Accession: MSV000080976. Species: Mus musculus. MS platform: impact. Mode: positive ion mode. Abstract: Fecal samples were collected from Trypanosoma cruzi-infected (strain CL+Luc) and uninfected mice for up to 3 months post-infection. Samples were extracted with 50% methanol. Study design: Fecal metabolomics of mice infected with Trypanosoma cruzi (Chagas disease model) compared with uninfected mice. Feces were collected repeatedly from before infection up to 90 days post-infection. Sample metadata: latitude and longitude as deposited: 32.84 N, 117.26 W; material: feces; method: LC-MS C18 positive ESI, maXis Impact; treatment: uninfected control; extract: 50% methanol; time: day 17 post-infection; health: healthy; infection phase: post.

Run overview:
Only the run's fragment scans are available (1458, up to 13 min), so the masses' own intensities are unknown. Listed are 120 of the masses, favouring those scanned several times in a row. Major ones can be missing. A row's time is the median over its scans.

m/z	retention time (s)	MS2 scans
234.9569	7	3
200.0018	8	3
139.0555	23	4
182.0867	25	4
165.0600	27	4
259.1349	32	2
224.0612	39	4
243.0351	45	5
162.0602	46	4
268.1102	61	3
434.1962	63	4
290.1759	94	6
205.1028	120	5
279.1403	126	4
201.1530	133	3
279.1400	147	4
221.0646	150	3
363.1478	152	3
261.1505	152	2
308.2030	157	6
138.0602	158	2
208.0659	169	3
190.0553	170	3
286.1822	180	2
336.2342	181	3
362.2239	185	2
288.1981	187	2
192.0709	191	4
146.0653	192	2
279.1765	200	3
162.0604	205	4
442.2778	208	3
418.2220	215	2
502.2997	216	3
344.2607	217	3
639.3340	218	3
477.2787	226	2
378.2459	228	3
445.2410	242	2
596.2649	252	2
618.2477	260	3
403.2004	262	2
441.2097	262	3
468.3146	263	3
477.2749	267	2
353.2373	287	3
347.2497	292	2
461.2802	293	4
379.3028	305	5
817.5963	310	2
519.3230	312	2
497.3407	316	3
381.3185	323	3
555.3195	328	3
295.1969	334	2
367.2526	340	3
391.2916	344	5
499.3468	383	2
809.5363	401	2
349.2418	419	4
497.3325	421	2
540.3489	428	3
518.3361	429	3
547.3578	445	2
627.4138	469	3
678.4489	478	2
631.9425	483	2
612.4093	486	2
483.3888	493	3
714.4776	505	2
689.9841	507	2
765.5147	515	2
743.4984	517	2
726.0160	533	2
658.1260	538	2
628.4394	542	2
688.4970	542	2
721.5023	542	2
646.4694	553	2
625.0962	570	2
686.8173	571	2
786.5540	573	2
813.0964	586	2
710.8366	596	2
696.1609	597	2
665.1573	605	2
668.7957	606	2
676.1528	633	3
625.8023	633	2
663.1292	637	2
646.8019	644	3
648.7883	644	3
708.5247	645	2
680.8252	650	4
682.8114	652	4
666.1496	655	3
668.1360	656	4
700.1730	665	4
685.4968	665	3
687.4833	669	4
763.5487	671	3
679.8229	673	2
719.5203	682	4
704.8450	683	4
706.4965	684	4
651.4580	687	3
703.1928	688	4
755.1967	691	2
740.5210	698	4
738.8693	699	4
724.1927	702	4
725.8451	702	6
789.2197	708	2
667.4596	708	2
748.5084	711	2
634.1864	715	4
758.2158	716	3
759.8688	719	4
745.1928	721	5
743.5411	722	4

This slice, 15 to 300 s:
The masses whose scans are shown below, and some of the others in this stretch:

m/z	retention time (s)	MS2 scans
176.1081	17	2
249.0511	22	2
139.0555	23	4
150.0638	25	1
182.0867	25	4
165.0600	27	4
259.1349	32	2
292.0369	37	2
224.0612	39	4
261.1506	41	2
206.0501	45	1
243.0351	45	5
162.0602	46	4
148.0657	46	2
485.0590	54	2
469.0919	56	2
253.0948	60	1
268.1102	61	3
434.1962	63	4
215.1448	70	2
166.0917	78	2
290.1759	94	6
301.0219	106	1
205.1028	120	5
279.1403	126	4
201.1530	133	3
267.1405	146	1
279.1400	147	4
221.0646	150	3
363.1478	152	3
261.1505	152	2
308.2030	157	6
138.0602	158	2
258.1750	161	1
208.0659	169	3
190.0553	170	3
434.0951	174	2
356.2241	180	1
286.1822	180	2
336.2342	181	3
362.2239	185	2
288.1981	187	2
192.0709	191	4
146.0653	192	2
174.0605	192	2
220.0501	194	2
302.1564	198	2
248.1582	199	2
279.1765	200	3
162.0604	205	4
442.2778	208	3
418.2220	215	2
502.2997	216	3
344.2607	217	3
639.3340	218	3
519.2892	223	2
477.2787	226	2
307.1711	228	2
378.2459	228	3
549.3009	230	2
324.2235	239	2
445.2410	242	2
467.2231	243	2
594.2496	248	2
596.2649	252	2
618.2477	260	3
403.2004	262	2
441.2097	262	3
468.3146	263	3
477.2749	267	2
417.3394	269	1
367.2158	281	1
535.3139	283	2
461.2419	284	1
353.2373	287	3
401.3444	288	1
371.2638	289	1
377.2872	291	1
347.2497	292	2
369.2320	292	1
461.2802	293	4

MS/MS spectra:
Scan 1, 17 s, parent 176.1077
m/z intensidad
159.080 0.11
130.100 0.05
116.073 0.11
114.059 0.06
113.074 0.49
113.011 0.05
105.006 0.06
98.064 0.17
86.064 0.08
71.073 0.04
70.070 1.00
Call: Best ion formula, uncertain: C11H14NO+. This ion alone may not settle the call. Much of the strong signal is not assigned to this ion.

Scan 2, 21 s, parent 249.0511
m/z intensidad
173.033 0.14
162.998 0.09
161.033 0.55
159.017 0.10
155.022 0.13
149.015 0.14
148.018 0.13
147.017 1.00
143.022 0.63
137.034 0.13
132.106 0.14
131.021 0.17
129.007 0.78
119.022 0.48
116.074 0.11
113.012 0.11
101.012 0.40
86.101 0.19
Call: Likely calcium adduct ion: CaC11H14N2Cl+.

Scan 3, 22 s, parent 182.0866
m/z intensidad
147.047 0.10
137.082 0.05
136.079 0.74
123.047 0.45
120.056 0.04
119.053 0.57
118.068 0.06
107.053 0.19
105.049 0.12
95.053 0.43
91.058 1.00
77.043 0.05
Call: Formula candidates: C6H16NO3S+, score 0.58. If right, neutral C6H15NO3S, [M+H]+. Under C6H16NO3S+: fragments: 147.047 C6H11O2S+, 136.079 C5H14NOS+, 123.047 C4H11O2S+, 119.053 C5H11OS+, 118.068 C5H12NS+, 107.053 C4H11OS+, 91.058 C4H11S+, 77.043 C3H9S+.

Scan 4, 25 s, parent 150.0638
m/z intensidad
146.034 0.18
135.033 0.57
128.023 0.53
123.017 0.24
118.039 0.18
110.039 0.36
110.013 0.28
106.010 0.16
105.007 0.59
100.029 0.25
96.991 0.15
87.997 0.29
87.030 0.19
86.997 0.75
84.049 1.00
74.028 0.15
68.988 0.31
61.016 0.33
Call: Neutral losses: CH4O to 118.039, C2H7N to 105.007.

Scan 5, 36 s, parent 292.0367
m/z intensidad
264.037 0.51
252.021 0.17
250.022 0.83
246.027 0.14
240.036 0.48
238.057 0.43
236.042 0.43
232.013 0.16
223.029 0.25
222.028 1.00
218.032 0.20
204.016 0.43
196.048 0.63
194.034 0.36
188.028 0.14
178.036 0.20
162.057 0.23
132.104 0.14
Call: Reads as metal adduct ion.

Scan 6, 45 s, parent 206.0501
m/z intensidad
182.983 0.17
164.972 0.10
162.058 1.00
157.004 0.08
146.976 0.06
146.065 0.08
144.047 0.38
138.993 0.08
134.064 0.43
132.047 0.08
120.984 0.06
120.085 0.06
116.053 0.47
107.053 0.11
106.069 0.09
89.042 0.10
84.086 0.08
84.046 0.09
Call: Best ion formula, uncertain: C7H12NO4S+. A better scan would help confirm this.
Assigned peaks:
162.058 C6H12NO2S+ (loss of CO2)
146.976 C4H3O4S+ (loss of C3H9N)
144.047 C6H10NOS+ (loss of CH2O3)
134.064 C5H12NOS+ (loss of C2O3)
132.047 C5H10NOS+ (loss of C2H2O3)
116.053 C5H10NS+ (loss of C2H2O4)
107.053 C4H11OS+ (loss of C3HNO3)
106.069 C4H12NS+ (loss of C3O4)
89.042 C4H9S+ (loss of C3H3NO4)
84.046 C4H6NO+ (loss of C3H6O3S)

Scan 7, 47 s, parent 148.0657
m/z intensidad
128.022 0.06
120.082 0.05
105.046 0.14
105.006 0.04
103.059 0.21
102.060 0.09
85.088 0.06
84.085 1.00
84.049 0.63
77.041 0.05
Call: Neutral losses: CH2O2 + H2O to 84.049.

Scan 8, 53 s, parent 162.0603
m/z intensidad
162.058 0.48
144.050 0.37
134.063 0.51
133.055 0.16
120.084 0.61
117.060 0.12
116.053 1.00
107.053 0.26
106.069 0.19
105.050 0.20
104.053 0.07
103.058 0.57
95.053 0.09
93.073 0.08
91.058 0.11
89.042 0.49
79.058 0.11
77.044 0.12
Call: Best ion formula, uncertain: C6H12NO2S+. A better scan would help confirm this.
Assigned peaks:
162.058 C6H12NO2S+ (precursor)
144.050 C6H10NOS+ (loss of H2O)
116.053 C5H10NS+ (loss of CH2O2)
107.053 C4H11OS+ (loss of C2HNO)
106.069 C4H12NS+ (loss of C2O2)
104.053 C4H10NS+ (loss of C2H2O2)
103.058 C5H11S+ (loss of CHNO2)
91.058 C4H11S+ (loss of C2HNO2)
89.042 C4H9S+ (loss of C2H3NO2)
77.044 C3H9S+ (loss of C3H3NO2)

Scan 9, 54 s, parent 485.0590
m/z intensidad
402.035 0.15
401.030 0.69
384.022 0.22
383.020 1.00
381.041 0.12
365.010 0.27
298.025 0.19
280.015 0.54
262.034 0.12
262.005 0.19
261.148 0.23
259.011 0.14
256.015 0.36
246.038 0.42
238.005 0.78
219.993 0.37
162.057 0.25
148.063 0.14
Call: No annotation.

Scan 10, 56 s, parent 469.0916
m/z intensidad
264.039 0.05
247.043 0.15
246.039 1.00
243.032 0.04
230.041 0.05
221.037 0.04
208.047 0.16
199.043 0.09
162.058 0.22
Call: Formula candidates: C19H21N2O10S+, score 0.15.

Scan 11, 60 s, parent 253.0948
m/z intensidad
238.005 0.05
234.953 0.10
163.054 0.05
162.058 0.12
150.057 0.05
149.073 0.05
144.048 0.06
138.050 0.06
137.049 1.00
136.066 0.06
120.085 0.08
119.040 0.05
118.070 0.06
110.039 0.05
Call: Likely formula C10H12N4O4 ([M+H]+, ion C10H13N4O4+). Likely class: Purine nucleosides.
Assigned peaks:
150.057 C8H8NO2+ (loss of C2H5N3O2)
149.073 C8H9N2O+ (loss of C2H4N2O3)
Possible structures for C10H12N4O4 [M+H]+ (probability):
Deoxyinosine, O=c1[nH]cnc2c1ncn2C1CC(O)C(CO)O1 0.23
O=c1[nH]cnc2c1ncn2C1OC(CO)CC1O 0.07
O=c1[nH]cnc2c1ncn2C1COC(CO)C1O 0.05
other 0.65

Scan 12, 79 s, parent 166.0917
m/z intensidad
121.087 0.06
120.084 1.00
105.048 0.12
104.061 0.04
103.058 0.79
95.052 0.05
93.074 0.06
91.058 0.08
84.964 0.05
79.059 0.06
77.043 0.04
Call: Formula candidates: C6H16NO2S+, score 0.35.

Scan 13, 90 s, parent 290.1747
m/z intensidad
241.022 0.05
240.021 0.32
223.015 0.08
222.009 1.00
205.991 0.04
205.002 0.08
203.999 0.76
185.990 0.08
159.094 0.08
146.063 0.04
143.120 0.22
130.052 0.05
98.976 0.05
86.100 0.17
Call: Best ion formula, uncertain: C12H24N3O5+. A better scan would help confirm this. Much of the strong signal is not assigned to this ion.

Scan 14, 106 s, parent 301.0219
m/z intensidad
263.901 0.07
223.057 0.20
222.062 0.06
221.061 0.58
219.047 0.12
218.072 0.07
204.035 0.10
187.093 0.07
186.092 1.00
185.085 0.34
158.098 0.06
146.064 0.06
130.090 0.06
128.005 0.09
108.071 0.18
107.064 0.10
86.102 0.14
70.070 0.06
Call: Formula candidates: C12H14ClN2OS2+, score 0.09.

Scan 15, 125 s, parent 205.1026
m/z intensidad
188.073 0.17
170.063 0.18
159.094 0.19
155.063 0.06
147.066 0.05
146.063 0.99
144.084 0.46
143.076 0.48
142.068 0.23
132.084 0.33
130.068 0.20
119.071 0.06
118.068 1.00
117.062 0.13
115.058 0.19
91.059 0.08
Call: Formula candidates: C8H17N2O2S+, score 0.78. If right, neutral C8H16N2O2S, [M+H]+. Under C8H17N2O2S+: assigned product ions: 146.063 C6H12NOS+, 144.084 C7H14NS+, 142.068 C7H12NS+, 132.084 C6H14NS+, 130.068 C6H12NS+, 118.068 C5H12NS+, 115.058 C6H11S+, 91.059 C4H11S+.

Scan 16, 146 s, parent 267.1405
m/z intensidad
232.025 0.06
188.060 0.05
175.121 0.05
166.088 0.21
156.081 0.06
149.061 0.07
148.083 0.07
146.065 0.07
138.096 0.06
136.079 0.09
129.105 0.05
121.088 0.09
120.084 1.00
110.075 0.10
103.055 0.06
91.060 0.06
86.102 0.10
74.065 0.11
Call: Best ion formula, uncertain: C18H19O2+. The call may need more than this one scan. Much of the strong signal is not assigned to this ion.

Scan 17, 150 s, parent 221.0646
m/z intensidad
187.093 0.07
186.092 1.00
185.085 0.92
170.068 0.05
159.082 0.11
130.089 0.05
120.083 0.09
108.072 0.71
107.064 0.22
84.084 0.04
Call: Best ion formula, uncertain: C9H15Cl2N2+.
Assigned peaks:
185.085 C9H14ClN2+ (loss of HCl)
120.083 C8H10N+
107.064 C5H12Cl+ (loss of C4H3ClN2)

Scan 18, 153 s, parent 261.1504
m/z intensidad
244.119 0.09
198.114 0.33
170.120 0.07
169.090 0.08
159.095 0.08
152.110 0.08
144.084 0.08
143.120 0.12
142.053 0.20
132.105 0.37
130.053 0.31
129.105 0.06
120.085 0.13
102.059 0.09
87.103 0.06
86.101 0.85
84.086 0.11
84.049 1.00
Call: Small ions: 143.120 C7H15N2O+.

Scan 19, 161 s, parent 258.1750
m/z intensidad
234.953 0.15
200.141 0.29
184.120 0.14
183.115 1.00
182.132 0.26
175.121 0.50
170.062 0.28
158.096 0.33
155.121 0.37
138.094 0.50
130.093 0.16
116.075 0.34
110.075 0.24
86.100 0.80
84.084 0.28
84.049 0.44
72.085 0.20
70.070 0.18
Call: Unassigned.

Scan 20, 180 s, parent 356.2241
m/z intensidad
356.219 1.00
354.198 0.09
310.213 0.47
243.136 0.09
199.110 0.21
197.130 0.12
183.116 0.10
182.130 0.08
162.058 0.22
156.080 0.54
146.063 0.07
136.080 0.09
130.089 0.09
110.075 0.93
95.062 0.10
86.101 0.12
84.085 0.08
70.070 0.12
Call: Small ions: 95.062 C5H7N2+.

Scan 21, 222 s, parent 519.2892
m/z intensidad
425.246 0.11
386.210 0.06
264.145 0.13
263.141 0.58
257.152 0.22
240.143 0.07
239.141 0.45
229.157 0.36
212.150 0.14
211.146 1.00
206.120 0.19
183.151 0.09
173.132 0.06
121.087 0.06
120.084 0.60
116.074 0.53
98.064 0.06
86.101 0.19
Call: Likely formula C26H38N4O7 ([M+H]+, ion C26H39N4O7+). Likely class: Carboxylic acids and derivatives.
Assigned peaks:
386.210 C21H28N3O4+ (loss of C5H11NO3)
263.141 C14H19N2O3+
257.152 C12H21N2O4+
239.141 C12H19N2O3+
229.157 C11H21N2O3+
211.146 C11H19N2O2+
206.120 C12H16NO2+
183.151 C10H19N2O+
173.132 C13H17+

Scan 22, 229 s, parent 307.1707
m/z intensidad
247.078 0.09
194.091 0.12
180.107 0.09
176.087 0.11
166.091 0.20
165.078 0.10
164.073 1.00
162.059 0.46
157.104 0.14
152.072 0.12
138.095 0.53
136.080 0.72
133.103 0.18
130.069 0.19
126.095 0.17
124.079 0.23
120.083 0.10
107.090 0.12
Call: Unassigned.

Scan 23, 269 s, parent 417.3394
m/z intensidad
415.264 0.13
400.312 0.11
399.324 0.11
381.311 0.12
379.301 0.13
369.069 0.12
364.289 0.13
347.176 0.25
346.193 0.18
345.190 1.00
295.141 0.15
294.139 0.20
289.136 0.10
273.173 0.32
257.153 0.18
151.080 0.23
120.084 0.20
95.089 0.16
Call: Best ion formula, uncertain: C27H45O3+. Much of the strong signal is not assigned to this ion.

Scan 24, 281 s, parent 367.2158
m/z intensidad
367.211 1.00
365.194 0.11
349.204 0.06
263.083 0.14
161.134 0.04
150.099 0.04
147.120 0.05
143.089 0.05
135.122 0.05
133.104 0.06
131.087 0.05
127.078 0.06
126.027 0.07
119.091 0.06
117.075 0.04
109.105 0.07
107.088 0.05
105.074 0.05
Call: Neutral losses: H2O to 349.204. Small ions: 161.134 C12H17+, 131.087 C10H11+.

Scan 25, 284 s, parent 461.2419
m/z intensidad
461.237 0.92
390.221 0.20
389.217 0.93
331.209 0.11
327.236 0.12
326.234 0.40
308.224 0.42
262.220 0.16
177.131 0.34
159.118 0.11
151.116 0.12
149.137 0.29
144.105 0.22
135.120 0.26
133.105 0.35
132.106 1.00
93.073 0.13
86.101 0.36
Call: Small ions: 159.118 C12H15+.

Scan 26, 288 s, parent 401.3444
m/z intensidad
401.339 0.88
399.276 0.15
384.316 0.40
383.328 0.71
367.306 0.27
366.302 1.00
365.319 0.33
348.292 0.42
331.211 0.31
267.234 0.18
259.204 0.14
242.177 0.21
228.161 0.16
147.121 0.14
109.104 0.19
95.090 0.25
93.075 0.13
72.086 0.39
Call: Neutral losses: NH3 to 384.316.

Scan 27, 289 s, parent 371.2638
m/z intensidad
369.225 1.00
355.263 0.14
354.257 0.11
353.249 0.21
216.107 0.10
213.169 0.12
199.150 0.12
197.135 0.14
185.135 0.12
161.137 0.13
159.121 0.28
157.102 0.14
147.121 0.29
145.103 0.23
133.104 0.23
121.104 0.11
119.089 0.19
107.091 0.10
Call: Ion formula C24H35O3+; adduct and structure open. Much of the strong signal is not assigned to this ion.

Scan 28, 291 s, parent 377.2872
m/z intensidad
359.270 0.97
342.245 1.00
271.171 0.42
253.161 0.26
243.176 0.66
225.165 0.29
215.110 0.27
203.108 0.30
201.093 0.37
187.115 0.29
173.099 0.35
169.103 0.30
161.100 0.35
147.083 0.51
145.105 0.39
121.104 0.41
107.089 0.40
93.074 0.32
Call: Small ions: 169.103 C13H13+.

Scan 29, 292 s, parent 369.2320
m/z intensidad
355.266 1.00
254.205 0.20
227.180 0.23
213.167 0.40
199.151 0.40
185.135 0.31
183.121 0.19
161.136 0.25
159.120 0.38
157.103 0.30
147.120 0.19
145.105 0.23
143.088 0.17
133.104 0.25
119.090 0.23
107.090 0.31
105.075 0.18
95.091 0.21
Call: Small ions: 157.103 C12H13+.

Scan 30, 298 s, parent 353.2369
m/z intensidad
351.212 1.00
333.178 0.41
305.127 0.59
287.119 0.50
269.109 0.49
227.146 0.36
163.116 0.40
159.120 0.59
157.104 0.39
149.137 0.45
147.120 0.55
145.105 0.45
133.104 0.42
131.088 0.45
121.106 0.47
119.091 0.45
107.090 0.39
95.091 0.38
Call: Not annotated.

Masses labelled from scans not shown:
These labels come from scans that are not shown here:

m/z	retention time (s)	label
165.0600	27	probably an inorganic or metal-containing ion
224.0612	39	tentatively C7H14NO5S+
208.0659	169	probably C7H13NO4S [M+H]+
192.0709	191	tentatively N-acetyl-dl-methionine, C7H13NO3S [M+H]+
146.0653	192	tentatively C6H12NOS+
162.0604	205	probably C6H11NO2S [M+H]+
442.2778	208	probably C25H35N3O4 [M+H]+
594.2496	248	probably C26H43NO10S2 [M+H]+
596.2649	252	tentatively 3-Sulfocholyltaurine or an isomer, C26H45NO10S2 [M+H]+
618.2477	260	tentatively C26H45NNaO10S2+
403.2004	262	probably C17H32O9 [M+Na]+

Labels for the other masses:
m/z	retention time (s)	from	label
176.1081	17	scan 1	tentatively C11H14NO+ (the spectrum may be mixed)
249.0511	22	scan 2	probably a calcium adduct ion
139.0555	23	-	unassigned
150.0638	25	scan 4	unassigned
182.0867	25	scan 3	unassigned
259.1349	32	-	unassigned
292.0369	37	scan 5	probably a metal adduct ion
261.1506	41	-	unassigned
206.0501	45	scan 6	tentatively C7H12NO4S+
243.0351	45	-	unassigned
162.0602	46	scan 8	tentatively C6H12NO2S+
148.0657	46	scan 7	unassigned
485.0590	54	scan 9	unassigned
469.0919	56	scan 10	unassigned
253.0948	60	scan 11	probably C10H12N4O4 [M+H]+
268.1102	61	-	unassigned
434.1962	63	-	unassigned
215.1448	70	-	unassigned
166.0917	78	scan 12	unassigned
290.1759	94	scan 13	tentatively C12H24N3O5+ (the spectrum may be mixed)
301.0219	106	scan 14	unassigned
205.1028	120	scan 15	unassigned
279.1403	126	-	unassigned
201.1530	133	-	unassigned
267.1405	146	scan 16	tentatively C18H19O2+ (the spectrum may be mixed)
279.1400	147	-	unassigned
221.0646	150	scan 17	tentatively C9H15Cl2N2+
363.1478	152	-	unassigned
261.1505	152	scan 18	unassigned
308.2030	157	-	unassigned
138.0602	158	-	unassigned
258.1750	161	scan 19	unassigned
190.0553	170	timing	probably [M+H-H2O]+ of the molecule that gives 208.0659 (C7H13NO4S)
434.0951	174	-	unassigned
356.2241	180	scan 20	unassigned
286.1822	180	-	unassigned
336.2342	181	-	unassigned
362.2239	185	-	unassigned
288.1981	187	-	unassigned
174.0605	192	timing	probably [M+H-H2O]+ of the molecule that gives 192.0709 (tentatively N-acetyl-dl-methionine)
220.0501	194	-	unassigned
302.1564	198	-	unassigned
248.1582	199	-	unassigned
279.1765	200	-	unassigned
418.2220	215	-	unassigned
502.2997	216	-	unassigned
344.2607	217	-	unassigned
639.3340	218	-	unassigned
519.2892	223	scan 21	probably C26H38N4O7 [M+H]+
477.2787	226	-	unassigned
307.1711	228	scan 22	unassigned
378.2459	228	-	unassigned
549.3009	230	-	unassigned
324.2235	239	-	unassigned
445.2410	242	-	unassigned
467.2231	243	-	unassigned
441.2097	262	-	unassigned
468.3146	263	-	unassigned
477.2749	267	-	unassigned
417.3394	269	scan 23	tentatively C27H45O3+ (the spectrum may be mixed)
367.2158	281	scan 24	unassigned
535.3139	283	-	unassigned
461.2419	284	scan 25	unassigned
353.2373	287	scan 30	unassigned
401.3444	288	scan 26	unassigned
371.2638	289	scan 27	probably C24H35O3+ (the spectrum may be mixed)
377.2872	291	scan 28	unassigned
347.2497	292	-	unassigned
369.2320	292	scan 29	unassigned
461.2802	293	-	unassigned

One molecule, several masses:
- At 169 s, 2 masses probably come from one molecule, C7H13NO4S: 208.0659 [M+H]+ and 190.0553 [M+H-H2O]+.
- At 191 s, 2 masses probably come from one molecule, tentatively N-acetyl-dl-methionine (C7H13NO3S): 192.0709 [M+H]+ and 174.0605 [M+H-H2O]+.